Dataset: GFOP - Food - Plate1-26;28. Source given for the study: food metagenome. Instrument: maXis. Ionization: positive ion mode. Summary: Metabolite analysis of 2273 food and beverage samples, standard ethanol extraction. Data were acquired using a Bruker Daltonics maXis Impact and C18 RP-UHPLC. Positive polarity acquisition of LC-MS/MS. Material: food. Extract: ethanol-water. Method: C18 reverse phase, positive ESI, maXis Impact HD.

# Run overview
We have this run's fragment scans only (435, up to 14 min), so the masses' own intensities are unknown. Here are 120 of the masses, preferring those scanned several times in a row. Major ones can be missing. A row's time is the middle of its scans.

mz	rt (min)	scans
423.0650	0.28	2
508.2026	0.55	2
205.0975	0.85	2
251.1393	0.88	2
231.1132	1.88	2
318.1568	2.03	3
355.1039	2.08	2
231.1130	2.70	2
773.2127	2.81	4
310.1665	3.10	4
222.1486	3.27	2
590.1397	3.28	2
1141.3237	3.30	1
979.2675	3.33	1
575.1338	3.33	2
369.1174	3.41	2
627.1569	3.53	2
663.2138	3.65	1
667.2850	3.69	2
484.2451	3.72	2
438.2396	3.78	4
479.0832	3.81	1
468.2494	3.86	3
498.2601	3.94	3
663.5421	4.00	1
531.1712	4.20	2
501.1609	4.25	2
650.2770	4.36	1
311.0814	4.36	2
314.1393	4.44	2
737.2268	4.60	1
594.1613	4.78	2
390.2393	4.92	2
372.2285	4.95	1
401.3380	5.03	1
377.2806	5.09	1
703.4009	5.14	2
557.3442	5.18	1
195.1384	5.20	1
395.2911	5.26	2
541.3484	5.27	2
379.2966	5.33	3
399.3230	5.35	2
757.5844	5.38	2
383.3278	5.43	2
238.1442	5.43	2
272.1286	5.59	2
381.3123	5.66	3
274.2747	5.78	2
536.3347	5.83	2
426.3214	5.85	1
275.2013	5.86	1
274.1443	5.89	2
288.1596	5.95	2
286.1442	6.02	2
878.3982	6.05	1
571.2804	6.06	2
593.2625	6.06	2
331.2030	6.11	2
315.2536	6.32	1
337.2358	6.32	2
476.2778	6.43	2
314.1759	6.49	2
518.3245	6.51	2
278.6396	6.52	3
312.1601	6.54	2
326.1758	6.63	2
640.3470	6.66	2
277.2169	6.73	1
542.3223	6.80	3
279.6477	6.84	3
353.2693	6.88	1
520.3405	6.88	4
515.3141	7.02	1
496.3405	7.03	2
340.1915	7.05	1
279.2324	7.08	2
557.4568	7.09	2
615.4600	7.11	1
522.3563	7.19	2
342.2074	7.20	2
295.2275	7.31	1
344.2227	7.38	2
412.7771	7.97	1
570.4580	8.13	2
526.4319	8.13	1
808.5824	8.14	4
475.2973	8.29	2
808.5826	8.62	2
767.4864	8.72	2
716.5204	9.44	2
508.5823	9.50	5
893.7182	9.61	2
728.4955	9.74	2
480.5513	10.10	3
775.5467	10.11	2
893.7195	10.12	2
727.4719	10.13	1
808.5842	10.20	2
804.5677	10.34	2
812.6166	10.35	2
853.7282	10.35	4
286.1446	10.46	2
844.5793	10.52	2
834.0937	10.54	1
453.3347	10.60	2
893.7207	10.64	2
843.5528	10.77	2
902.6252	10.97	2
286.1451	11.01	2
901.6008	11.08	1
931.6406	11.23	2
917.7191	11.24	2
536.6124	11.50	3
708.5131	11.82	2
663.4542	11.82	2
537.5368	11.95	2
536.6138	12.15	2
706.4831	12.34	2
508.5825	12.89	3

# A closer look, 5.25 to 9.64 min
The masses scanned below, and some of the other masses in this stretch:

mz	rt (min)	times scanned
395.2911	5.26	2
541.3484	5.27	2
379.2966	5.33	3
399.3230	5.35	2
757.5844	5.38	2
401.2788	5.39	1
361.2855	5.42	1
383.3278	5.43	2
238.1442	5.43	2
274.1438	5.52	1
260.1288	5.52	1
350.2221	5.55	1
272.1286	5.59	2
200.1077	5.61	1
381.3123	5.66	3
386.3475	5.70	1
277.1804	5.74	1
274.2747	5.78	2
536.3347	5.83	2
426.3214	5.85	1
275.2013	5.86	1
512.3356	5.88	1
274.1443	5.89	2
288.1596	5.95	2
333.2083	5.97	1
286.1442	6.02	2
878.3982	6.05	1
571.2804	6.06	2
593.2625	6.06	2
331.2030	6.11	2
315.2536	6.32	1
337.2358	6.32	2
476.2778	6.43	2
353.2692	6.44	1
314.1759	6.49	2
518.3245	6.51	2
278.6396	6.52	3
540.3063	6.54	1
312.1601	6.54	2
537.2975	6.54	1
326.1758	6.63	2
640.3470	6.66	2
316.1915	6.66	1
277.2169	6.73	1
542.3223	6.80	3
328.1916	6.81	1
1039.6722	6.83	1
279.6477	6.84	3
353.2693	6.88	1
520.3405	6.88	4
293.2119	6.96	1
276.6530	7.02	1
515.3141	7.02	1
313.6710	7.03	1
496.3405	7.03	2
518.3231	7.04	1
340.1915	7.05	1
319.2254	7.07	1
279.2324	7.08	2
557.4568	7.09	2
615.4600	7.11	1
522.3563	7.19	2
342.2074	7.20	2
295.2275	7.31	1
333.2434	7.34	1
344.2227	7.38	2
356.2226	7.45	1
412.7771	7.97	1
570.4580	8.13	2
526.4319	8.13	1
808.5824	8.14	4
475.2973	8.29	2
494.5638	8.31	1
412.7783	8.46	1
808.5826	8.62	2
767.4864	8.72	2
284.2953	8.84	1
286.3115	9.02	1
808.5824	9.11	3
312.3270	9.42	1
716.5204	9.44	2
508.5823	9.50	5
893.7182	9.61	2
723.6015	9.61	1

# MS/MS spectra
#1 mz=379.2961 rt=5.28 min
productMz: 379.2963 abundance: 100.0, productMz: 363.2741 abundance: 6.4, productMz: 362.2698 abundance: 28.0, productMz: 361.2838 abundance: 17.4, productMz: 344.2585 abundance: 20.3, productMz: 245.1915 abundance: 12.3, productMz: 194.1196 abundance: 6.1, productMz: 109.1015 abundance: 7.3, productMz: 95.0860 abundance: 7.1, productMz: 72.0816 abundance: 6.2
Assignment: Composition C22H39N2O3+; not identified further.
Peak assignments: 72.0816 = C4H10N+; 95.0860 = C7H11+; 109.1015 = C8H13+; 344.2585 = C22H34NO2+ (loss of H2O + NH3); 362.2698 = C22H36NO3+ (loss of NH3); 379.2963 = C22H39N2O3+ precursor

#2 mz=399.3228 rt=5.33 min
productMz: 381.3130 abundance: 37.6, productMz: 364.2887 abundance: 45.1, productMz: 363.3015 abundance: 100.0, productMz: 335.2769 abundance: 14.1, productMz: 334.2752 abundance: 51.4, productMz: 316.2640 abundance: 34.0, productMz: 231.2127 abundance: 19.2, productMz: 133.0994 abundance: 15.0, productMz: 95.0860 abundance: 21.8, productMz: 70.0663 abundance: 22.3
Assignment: Likely formula C22H42N2O4 ([M+H]+, ion C22H43N2O4+).
Peak assignments: 70.0663 = C4H8N+; 95.0860 = C7H11+; 316.2640 = C21H34NO+; 334.2752 = C21H36NO2+; 363.3015 = C22H39N2O2+ (loss of 2 H2O); 381.3130 = C22H41N2O3+ (loss of H2O)

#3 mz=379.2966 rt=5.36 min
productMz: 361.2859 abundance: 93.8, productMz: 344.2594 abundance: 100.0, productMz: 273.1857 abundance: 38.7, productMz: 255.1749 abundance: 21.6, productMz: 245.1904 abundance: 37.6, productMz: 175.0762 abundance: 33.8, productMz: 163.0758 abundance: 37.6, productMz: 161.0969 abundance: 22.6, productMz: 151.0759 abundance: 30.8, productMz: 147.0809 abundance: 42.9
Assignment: Best ion formula, uncertain: C22H39N2O3+.
Peak assignments: 147.0809 = C10H11O+; 151.0759 = C9H11O2+; 161.0969 = C11H13O+; 163.0758 = C10H11O2+; 175.0762 = C11H11O2+; 245.1904 = C17H25O+ (loss of C5H14N2O2); 344.2594 = C22H34NO2+ (loss of H2O + NH3); 361.2859 = C22H37N2O2+ (loss of H2O)

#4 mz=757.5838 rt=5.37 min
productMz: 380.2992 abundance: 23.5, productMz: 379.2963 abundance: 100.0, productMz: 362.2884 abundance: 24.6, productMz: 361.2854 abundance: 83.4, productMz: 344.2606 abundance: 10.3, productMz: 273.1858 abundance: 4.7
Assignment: Best ion formula, uncertain: C44H77N4O6+.
Peak assignments: 273.1858 = C18H25O2+; 361.2854 = C22H37N2O2+; 379.2963 = C22H39N2O3+

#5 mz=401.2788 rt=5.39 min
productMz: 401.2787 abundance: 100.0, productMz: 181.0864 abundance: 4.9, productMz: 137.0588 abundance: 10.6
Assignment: Best ion formula, uncertain: C22H38N2NaO3+. Another ion of the same compound would help confirm this.

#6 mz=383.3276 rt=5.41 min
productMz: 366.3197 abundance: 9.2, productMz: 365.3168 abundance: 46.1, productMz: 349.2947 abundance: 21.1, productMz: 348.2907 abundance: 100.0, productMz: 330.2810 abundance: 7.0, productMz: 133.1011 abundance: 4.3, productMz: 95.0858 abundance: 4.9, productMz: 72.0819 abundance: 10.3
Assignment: Likely formula C22H42N2O3 ([M+H]+, ion C22H43N2O3+).
Peak assignments: 72.0819 = C4H10N+; 95.0858 = C7H11+; 133.1011 = C10H13+; 330.2810 = C22H36NO+ (loss of 2 H2O + NH3); 348.2907 = C22H38NO2+ (loss of H2O + NH3); 365.3168 = C22H41N2O2+ (loss of H2O)

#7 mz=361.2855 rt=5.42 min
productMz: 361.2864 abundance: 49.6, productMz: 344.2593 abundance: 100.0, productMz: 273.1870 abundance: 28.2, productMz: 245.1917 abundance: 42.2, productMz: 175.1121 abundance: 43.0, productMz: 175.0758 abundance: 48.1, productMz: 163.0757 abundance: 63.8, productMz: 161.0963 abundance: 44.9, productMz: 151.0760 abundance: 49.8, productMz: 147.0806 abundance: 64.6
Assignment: Composition C22H37N2O2+; not identified further.
Peak assignments: 147.0806 = C10H11O+; 151.0760 = C9H11O2+; 161.0963 = C11H13O+; 163.0757 = C10H11O2+ (loss of C12H26N2); 175.0758 = C11H11O2+ (loss of C11H26N2); 175.1121 = C12H15O+ (loss of C10H22N2O); 344.2593 = C22H34NO2+ (loss of NH3); 361.2864 = C22H37N2O2+ precursor

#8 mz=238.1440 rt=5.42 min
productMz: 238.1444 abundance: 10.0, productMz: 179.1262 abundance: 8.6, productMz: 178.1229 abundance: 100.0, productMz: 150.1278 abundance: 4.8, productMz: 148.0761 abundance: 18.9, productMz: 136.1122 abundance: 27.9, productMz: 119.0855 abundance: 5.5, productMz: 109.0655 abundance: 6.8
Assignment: Likely formula C13H19NO3 ([M+H]+, ion C13H20NO3+).
Peak assignments: 109.0655 = C7H9O+ (loss of C6H11NO2); 119.0855 = C9H11+ (loss of C4H9NO3); 136.1122 = C9H14N+ (loss of C4H6O3); 148.0761 = C9H10NO+ (loss of C4H10O2); 150.1278 = C10H16N+ (loss of C3H4O3); 178.1229 = C11H16NO+ (loss of C2H4O2); 238.1444 = C13H20NO3+ precursor

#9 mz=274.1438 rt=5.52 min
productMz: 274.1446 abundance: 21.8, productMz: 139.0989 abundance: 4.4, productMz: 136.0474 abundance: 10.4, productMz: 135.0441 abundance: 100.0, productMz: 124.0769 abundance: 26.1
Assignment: Composition C16H20NO3+; not identified further. Class: Benzodioxoles.
Peak assignments: 135.0441 = C8H7O2+ (loss of C8H13NO); 274.1446 = C16H20NO3+ precursor

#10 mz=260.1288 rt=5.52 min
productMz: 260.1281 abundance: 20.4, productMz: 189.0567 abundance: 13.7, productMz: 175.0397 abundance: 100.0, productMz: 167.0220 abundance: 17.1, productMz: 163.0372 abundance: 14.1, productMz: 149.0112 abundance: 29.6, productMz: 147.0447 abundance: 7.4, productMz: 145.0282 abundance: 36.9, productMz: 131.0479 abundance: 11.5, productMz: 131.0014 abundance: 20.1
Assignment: [M+H]+ of C15H17NO3, probably Ilepcimide, O=C(C=Cc1ccc2c(c1)OCO2)N1CCCCC1. Class: Benzodioxoles.
Structure candidates for C15H17NO3 [M+H]+, most likely first: Ilepcimide, O=C(C=Cc1ccc2c(c1)OCO2)N1CCCCC1, p=0.90; other, p=0.10
Peak assignments: 145.0282 = C9H5O2+ (loss of C6H13NO); 147.0447 = C9H7O2+ coumaroyl acylium; 175.0397 = C10H7O3+ (piece *C(=O)C=Cc1ccc2c(c1)OCO2); 260.1281 = C15H18NO3+ precursor

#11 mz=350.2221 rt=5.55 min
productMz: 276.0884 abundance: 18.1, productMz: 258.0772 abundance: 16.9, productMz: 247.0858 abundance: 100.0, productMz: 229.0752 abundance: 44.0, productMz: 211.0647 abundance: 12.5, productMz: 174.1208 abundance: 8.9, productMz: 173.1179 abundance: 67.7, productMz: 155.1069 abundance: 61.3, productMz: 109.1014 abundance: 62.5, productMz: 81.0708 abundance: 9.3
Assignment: By mass alone: 173.1179 C9H17O3+, 155.1069 C9H15O2+, 109.1014 C8H13+.

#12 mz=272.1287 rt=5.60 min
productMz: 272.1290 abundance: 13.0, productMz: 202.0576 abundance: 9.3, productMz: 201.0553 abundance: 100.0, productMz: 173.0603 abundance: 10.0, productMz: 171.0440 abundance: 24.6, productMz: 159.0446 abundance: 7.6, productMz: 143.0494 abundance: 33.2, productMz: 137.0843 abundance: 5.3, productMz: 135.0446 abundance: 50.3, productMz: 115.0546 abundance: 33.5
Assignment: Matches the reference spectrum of Piperyline. Formula C16H17NO3, ion [M+H]+, structure O=C(C=CC=Cc1ccc2c(c1)OCO2)N1CCCC1.
Peak assignments: 115.0546 = C9H7+ (loss of C7H11NO3); 135.0446 = C8H7O2+ (loss of C8H11NO); 143.0494 = C10H7O+ (loss of C6H11NO2); 159.0446 = C10H7O2+ (loss of C6H11NO); 171.0440 = C11H7O2+ (loss of C5H11NO); 173.0603 = C11H9O2+ (piece *C=CC=Cc1ccc2c(c1)OCO2); 201.0553 = C12H9O3+ (piece *C(=O)C=CC=Cc1ccc2c(c1)OCO2); 272.1290 = C16H18NO3+ precursor

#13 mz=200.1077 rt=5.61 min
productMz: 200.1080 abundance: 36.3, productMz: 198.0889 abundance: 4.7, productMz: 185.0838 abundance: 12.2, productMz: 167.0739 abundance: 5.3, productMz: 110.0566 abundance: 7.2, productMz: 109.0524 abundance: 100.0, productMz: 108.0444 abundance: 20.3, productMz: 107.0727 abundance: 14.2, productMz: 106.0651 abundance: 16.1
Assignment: [M+H]+ of C13H13NO; a weak lead is 3-(4-methylanilino)phenol, Cc1ccc(Nc2cccc(O)c2)cc1 or something close to it. Class: Benzene and substituted derivatives.
Peak assignments: 106.0651 = C7H8N+ (loss of C6H6O); 107.0727 = C7H9N+•; 108.0444 = C6H6NO+ (loss of C7H8); 109.0524 = C6H7NO+•; 185.0838 = C12H11NO+•; 200.1080 = C13H14NO+ precursor

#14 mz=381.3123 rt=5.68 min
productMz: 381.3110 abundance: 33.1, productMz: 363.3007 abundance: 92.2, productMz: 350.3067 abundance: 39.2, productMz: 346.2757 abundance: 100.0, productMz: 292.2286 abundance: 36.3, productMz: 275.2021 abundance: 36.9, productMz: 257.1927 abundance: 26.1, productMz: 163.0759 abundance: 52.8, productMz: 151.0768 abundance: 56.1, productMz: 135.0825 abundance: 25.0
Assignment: Best ion formula, uncertain: C22H41N2O3+.
Peak assignments: 163.0759 = C10H11O2+; 292.2286 = C18H30NO2+ (loss of C4H11NO); 346.2757 = C22H36NO2+ (loss of H2O + NH3); 363.3007 = C22H39N2O2+ (loss of H2O); 381.3110 = C22H41N2O3+ precursor

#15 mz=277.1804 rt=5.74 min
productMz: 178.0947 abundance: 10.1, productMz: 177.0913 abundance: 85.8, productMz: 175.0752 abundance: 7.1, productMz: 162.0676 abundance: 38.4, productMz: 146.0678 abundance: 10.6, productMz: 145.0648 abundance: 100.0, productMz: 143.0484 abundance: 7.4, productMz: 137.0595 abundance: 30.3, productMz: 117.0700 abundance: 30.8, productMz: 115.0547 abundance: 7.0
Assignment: Neutral formula C17H26O4 ([M+H-H2O]+); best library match 6-Gingerol, SMILES CCCCCC(O)CC(=O)CCc1ccc(O)c(OC)c1. (Phenols).
Peak assignments: 115.0547 = C9H7+ (loss of C8H18O3); 117.0700 = C9H9+ (loss of C8H16O3); 137.0595 = C8H9O2+ (loss of C9H16O); 143.0484 = C10H7O+; 145.0648 = C10H9O+ (loss of C7H16O2); 162.0676 = C10H10O2+•; 175.0752 = C11H11O2+ (loss of C6H14O); 177.0913 = C11H13O2+ (loss of C6H12O)

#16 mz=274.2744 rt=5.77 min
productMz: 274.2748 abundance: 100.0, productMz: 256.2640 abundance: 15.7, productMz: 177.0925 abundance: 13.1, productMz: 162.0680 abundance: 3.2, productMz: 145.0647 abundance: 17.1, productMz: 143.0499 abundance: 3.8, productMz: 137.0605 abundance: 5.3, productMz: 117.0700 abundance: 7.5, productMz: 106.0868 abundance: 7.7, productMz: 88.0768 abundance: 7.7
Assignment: Composition C16H36NO2+; not identified further.

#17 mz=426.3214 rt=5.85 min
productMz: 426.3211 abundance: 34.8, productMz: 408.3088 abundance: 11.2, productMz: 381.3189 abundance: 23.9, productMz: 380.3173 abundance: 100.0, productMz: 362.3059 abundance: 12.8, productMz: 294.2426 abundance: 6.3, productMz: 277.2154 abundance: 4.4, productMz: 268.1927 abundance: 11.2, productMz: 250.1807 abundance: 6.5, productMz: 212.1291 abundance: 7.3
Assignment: Likely formula C24H43NO5 ([M+H]+, ion C24H44NO5+).
Peak assignments: 212.1291 = C11H18NO3+; 250.1807 = C15H24NO2+ (loss of C9H20O3); 294.2426 = C18H32NO2+ (loss of C6H12O3); 362.3059 = C23H40NO2+ (loss of CH2O2 + H2O); 380.3173 = C23H42NO3+ (loss of CH2O2); 426.3211 = C24H44NO5+ precursor

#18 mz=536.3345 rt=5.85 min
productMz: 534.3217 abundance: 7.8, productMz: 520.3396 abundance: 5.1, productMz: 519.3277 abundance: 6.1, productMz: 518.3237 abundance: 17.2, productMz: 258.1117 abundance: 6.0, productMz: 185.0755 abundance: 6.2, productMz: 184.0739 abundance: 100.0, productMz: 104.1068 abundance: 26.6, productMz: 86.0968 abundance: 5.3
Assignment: Likely formula C26H50NO8P ([M+H]+, ion C26H51NO8P+). Class: Glycerophospholipids.
Peak assignments: 86.0968 = C5H12N+; 104.1068 = C5H14NO+; 184.0739 = C5H15NO4P+; 518.3237 = C26H49NO7P+ (loss of H2O)

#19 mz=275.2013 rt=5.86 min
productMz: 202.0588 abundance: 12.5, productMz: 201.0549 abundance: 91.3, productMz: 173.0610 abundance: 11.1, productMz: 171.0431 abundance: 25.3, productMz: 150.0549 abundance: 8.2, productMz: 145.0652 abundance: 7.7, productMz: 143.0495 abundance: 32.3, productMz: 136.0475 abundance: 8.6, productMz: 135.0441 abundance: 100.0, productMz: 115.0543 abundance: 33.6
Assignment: Composition C18H27O2+; not identified further. This scan alone may not settle the call.
Peak assignments: 115.0543 = C9H7+ (loss of C9H20O2); 135.0441 = C8H7O2+ (loss of C10H20); 143.0495 = C10H7O+; 145.0652 = C10H9O+ (loss of C8H18O)

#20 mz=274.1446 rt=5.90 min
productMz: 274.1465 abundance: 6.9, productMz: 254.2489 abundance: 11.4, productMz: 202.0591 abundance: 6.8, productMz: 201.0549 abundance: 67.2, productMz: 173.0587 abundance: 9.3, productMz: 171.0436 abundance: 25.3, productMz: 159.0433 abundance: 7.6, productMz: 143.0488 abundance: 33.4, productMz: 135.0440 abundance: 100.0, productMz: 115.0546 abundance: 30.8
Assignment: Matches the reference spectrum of Piperlonguminine. Formula C16H19NO3, ion [M+H]+, structure CC(C)CNC(=O)C=CC=Cc1ccc2c(c1)OCO2.
Peak assignments: 115.0546 = C9H7+ (loss of C7H13NO3); 135.0440 = C8H7O2+ (loss of C8H13NO); 143.0488 = C10H7O+ (loss of C6H13NO2); 171.0436 = C11H7O2+ (loss of C5H13NO); 201.0549 = C12H9O3+ (piece *C(=O)C=CC=Cc1ccc2c(c1)OCO2); 274.1465 = C16H20NO3+ precursor

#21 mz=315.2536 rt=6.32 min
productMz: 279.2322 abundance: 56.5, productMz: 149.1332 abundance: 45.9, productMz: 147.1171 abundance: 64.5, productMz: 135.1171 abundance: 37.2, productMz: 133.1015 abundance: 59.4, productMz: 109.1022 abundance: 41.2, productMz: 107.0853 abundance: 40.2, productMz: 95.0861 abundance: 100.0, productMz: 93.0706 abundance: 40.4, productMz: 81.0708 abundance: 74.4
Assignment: Likely formula C18H34O4 ([M+H]+, ion C18H35O4+).
Peak assignments: 81.0708 = C6H9+; 93.0706 = C7H9+; 95.0861 = C7H11+; 107.0853 = C8H11+; 109.1022 = C8H13+; 133.1015 = C10H13+; 135.1171 = C10H15+; 147.1171 = C11H15+; 149.1332 = C11H17+; 279.2322 = C18H31O2+ (loss of 2 H2O)

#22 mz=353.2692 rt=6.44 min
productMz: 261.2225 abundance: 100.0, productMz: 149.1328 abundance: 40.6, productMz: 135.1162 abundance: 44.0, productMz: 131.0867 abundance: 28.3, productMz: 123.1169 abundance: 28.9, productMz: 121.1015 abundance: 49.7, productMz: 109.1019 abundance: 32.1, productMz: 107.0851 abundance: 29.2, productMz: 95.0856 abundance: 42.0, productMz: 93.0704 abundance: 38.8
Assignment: Composition C21H37O4+; not identified further. Class: Fatty Acyls.
Peak assignments: 93.0704 = C7H9+; 95.0856 = C7H11+; 107.0851 = C8H11+; 109.1019 = C8H13+; 121.1015 = C9H13+; 123.1169 = C9H15+; 131.0867 = C10H11+; 135.1162 = C10H15+; 149.1328 = C11H17+; 261.2225 = C18H29O+ (loss of C3H8O3)

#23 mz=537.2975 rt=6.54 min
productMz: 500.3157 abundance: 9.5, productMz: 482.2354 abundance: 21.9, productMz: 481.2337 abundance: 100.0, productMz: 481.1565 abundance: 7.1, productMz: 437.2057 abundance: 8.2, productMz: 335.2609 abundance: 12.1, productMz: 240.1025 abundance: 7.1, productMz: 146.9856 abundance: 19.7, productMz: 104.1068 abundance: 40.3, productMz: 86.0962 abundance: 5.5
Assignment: Neutral losses: C4H8 to 481.2337. By mass alone: 104.1068 C5H14NO+, 86.0962 C5H12N+. Often a marker: 104.1068 (choline); isomers are possible.

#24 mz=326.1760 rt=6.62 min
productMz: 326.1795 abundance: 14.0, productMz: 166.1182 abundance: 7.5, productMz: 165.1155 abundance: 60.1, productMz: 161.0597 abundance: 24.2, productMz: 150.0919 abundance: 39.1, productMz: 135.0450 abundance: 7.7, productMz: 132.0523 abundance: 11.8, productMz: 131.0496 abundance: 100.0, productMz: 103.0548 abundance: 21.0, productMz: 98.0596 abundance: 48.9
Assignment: Composition C20H24NO3+; not identified further.
Peak assignments: 98.0596 = C5H8NO+; 103.0548 = C8H7+; 131.0496 = C9H7O+ (loss of C11H17NO2); 135.0450 = C8H7O2+ (loss of C12H17NO); 150.0919 = C9H12NO+ (loss of C11H12O2); 161.0597 = C10H9O2+ (loss of C10H15NO); 165.1155 = C10H15NO+•; 326.1795 = C20H24NO3+ precursor

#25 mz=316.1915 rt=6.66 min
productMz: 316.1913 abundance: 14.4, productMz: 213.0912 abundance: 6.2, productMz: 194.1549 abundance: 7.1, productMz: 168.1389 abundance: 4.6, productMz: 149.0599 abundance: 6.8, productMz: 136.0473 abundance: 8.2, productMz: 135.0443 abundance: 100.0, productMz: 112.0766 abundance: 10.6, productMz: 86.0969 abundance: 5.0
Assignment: Formula C19H25NO3, ion [M+H]+. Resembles piperettine (O=C(CCCCC=Cc1ccc2c(c1)OCO2)N1CCCCC1) but not peak for peak; possibly an isomer.
Peak assignments: 112.0766 = C6H10NO+; 135.0443 = C8H7O2+ (loss of C11H19NO); 194.1549 = C12H20NO+ (loss of C7H6O2); 316.1913 = C19H26NO3+ precursor

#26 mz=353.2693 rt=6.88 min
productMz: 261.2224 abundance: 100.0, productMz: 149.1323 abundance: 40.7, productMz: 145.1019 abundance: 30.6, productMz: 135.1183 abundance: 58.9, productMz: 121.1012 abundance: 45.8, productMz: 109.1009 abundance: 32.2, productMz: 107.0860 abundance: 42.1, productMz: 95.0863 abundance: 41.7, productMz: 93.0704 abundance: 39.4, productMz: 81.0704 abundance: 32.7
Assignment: Likely formula C21H36O4 ([M+H]+, ion C21H37O4+). Class: Fatty Acyls.
Peak assignments: 81.0704 = C6H9+; 93.0704 = C7H9+; 95.0863 = C7H11+; 107.0860 = C8H11+; 109.1009 = C8H13+; 121.1012 = C9H13+; 145.1019 = C11H13+; 149.1323 = C11H17+; 261.2224 = C18H29O+ (loss of C3H8O3)

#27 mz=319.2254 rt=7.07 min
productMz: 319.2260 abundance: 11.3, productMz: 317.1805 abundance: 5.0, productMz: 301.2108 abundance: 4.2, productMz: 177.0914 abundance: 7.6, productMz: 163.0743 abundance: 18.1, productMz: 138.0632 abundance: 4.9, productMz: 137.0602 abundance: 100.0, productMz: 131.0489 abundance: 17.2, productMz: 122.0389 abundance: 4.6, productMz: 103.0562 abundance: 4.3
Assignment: Likely formula C20H30O3 ([M+H]+, ion C20H31O3+).
Structure candidates for C20H30O3 [M+H]+, most likely first: 1-(4-hydroxy-3-methoxyphenyl)-11-methyldodec-9-en-3-one, COc1cc(CCC(=O)CCCCCC=CC(C)C)ccc1O, p=0.12; 1-(4-hydroxy-3-methoxyphenyl)-11-methyldodec-8-en-3-one, COc1cc(CCC(=O)CCCCC=CCC(C)C)ccc1O, p=0.06; 1-(4-hydroxy-3-methoxyphenyl)-10-methyldodec-8-en-3-one, CCC(C)C=CCCCCC(=O)CCc1ccc(O)c(OC)c1, p=0.06; other, p=0.76
Peak assignments: 131.0489 = C9H7O+ (loss of C11H24O2); 137.0602 = C8H9O2+ (loss of C12H22O); 177.0914 = C11H13O2+ (loss of C9H18O); 319.2260 = C20H31O3+ precursor

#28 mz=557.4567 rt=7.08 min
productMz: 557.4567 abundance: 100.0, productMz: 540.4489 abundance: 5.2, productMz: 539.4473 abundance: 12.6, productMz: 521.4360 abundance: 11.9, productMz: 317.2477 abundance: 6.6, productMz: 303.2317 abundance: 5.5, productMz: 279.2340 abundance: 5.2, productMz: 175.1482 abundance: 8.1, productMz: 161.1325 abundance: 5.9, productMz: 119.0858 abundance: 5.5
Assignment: Best ion formula, uncertain: C36H61O4+.
Peak assignments: 119.0858 = C9H11+; 161.1325 = C12H17+; 175.1482 = C13H19+; 303.2317 = C20H31O2+; 317.2477 = C21H33O2+; 521.4360 = C36H57O2+ (loss of 2 H2O); 539.4473 = C36H59O3+ (loss of H2O); 557.4567 = C36H61O4+ precursor

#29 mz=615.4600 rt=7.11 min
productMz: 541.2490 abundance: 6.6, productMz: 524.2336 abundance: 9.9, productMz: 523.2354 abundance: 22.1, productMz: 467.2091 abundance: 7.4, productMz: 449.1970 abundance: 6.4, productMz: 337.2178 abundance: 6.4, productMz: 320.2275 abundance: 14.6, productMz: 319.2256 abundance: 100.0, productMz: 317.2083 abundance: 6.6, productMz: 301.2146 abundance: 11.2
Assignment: Composition C36H64NaO6+; not identified further.
Peak assignments: 301.2146 = C18H30NaO2+; 317.2083 = C18H30NaO3+; 319.2256 = C18H32NaO3+; 337.2178 = C23H29O2+

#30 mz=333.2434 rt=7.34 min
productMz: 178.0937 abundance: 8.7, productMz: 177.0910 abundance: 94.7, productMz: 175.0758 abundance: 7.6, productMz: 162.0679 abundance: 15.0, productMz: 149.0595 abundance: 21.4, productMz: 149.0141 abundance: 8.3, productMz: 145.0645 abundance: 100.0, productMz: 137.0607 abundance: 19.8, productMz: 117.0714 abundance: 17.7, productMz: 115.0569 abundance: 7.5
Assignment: Likely 10-Gingerol, CCCCCCCCCC(O)CC(=O)CCc1ccc(O)c(OC)c1 or a close isomer (C21H34O4, [M+H-H2O]+). Class: Phenols.
Peak assignments: 137.0607 = C8H9O2+ (loss of C13H24O); 145.0645 = C10H9O+ (loss of C11H24O2); 149.0595 = C9H9O2+ (loss of C12H24O); 162.0679 = C10H10O2+•; 175.0758 = C11H11O2+ (loss of C10H22O); 177.0910 = C11H13O2+ (loss of C10H20O)

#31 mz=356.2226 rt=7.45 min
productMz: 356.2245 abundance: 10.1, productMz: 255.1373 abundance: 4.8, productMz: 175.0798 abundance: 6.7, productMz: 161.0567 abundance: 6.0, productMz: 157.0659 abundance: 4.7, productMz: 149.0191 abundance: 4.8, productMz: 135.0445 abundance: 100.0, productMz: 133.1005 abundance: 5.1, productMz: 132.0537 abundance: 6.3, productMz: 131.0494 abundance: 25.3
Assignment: Composition C22H30NO3+; not identified further. Class: Benzodioxoles.
Peak assignments: 131.0494 = C9H7O+; 133.1005 = C10H13+; 135.0445 = C8H7O2+; 157.0659 = C11H9O+ (loss of C11H21NO2); 356.2245 = C22H30NO3+ precursor

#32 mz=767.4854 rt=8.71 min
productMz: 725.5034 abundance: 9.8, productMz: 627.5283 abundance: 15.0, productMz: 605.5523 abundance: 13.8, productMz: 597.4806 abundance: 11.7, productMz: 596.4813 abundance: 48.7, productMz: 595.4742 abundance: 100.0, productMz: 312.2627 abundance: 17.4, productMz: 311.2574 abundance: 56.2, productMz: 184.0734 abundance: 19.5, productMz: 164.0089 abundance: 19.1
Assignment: Likely formula C42H71O10P ([M+H]+, ion C42H72O10P+). Class: Glycerophospholipids.
Peak assignments: 311.2574 = C19H35O3+; 595.4742 = C39H63O4+ (loss of C3H9O6P); 596.4813 = C39H64O4+•

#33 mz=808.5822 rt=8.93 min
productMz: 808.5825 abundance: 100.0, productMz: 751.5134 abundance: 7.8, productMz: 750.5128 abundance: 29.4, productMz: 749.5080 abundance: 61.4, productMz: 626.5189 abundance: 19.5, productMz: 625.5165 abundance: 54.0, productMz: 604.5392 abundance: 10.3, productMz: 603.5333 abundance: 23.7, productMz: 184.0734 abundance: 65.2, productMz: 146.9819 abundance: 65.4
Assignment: Best ion formula, uncertain: C44H84NNaO8P+. This scan alone may not settle the call.
Peak assignments: 146.9819 = C2H5NaO4P+; 603.5333 = C37H72NaO4+; 749.5080 = C41H75NaO8P+ (loss of C3H9N); 808.5825 = C44H84NNaO8P+ precursor

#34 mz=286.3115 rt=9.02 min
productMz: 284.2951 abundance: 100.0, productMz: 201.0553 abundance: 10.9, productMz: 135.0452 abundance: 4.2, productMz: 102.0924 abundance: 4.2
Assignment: Composition C18H40NO+; not identified further. This scan alone may not settle the call.

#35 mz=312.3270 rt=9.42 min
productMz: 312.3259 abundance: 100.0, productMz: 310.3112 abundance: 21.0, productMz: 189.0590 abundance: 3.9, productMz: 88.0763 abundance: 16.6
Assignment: Composition C20H42NO+; not identified further.

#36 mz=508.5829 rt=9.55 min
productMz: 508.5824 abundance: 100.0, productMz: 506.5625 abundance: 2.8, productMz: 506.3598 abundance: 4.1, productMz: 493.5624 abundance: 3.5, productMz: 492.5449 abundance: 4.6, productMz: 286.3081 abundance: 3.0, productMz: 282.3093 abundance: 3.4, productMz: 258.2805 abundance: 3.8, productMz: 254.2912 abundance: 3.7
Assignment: Composition C35H74N+; not identified further. This scan alone may not settle the call.

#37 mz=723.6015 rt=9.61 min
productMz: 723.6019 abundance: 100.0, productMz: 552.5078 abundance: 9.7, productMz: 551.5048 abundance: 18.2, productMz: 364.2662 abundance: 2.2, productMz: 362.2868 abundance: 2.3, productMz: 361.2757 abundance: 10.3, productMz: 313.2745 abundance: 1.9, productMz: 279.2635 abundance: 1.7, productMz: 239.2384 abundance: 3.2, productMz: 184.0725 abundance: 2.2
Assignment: Best ion formula, uncertain: C46H79N2O4+. This scan alone may not settle the call.
Peak assignments: 313.2745 = C19H37O3+; 361.2757 = C23H37O3+; 551.5048 = C35H67O4+ (loss of C11H12N2); 723.6019 = C46H79N2O4+ precursor

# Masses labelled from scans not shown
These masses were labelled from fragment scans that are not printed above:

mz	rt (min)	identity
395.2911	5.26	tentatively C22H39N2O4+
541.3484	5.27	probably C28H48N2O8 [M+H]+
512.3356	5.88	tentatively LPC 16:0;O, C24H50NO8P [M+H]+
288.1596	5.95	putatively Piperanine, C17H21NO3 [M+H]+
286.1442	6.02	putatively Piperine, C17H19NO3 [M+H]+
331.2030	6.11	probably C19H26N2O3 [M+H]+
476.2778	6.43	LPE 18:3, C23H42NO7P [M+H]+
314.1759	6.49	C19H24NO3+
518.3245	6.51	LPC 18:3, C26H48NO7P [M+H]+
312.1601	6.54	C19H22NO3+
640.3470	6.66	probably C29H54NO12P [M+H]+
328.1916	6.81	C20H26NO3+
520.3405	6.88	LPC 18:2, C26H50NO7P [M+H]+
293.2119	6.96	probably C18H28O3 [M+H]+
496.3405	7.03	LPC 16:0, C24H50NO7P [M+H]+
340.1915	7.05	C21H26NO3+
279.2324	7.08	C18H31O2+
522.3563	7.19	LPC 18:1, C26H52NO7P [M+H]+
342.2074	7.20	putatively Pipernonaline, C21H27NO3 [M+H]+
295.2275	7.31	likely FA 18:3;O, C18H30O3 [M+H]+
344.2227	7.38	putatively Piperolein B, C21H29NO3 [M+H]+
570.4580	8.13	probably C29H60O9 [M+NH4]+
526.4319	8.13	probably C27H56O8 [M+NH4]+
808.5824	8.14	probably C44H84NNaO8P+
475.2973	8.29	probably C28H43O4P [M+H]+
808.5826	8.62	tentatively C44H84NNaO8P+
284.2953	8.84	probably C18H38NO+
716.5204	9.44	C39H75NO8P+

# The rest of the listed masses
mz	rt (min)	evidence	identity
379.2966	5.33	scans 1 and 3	C22H39N2O3+
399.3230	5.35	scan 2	probably C22H42N2O4 [M+H]+
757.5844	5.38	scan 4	tentatively C44H77N4O6+
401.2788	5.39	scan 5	tentatively C22H38N2NaO3+
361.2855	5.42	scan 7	C22H37N2O2+
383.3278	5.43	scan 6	probably C22H42N2O3 [M+H]+
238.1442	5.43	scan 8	probably C13H19NO3 [M+H]+
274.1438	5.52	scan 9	C16H20NO3+
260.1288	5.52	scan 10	likely Ilepcimide, C15H17NO3 [M+H]+
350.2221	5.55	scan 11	unknown
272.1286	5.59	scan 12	putatively Piperyline, C16H17NO3 [M+H]+
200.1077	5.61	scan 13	tentatively 3-(4-methylanilino)phenol or an isomer, C13H13NO [M+H]+
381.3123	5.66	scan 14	tentatively C22H41N2O3+
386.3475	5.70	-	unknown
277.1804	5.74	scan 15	putatively 6-Gingerol, C17H26O4 [M+H-H2O]+
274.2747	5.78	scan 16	probably C16H36NO2+
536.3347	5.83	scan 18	probably C26H50NO8P [M+H]+
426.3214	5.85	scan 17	probably C24H43NO5 [M+H]+
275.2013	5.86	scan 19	probably C18H27O2+
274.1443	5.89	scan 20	putatively Piperlonguminine, C16H19NO3 [M+H]+
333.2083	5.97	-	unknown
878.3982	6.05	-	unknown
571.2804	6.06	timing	probably [2M+H]+ of the molecule that gives 286.1442 (putatively Piperine)
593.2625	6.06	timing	probably [2M+Na]+ of the molecule that gives 286.1442 (putatively Piperine)
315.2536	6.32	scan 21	probably C18H34O4 [M+H]+
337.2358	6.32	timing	probably [M+Na]+ of the molecule that gives 315.2536 (C18H34O4)
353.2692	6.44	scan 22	C21H37O4+
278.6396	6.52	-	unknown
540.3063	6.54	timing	probably [M+Na]+ of the molecule that gives 518.3245 (LPC 18:3)
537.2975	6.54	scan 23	unknown
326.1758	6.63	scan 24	C20H24NO3+
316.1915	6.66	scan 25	tentatively piperettine or an isomer, C19H25NO3 [M+H]+
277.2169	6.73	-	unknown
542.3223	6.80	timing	probably [M+Na]+ of the molecule that gives 520.3405 (LPC 18:2)
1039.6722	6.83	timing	probably [2M+H]+ of the molecule that gives 520.3405 (LPC 18:2)
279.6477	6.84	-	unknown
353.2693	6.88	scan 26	probably C21H36O4 [M+H]+
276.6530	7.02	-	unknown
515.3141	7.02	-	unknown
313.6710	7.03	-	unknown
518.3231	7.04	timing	probably [M+Na]+ of the molecule that gives 496.3405 (LPC 16:0)
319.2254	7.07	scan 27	probably C20H30O3 [M+H]+
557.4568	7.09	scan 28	tentatively C36H61O4+
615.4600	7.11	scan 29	C36H64NaO6+
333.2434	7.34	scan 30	likely 10-Gingerol or an isomer, C21H34O4 [M+H-H2O]+
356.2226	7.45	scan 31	C22H30NO3+
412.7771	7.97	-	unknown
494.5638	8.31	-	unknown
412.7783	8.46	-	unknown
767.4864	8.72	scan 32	probably C42H71O10P [M+H]+
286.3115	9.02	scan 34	probably C18H40NO+
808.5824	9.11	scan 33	tentatively C44H84NNaO8P+
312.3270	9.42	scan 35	probably C20H42NO+
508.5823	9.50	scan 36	probably C35H74N+
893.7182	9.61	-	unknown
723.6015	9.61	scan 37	tentatively C46H79N2O4+

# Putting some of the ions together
- At 6.02 min, 3 masses probably come from one molecule, putatively Piperine (C17H19NO3): 286.1442 [M+H]+, 571.2804 [2M+H]+ and 593.2625 [2M+Na]+.
- At 6.32 min, 2 masses probably come from one molecule, C18H34O4: 315.2536 [M+H]+ and 337.2358 [M+Na]+.
- At 6.51 min, 2 masses probably come from one molecule, LPC 18:3 (C26H48NO7P): 518.3245 [M+H]+ and 540.3063 [M+Na]+.
- At 6.88 min, 3 masses probably come from one molecule, LPC 18:2 (C26H50NO7P): 520.3405 [M+H]+, 542.3223 [M+Na]+ and 1039.6722 [2M+H]+.
- At 7.03 min, 2 masses probably come from one molecule, LPC 16:0 (C24H50NO7P): 496.3405 [M+H]+ and 518.3231 [M+Na]+.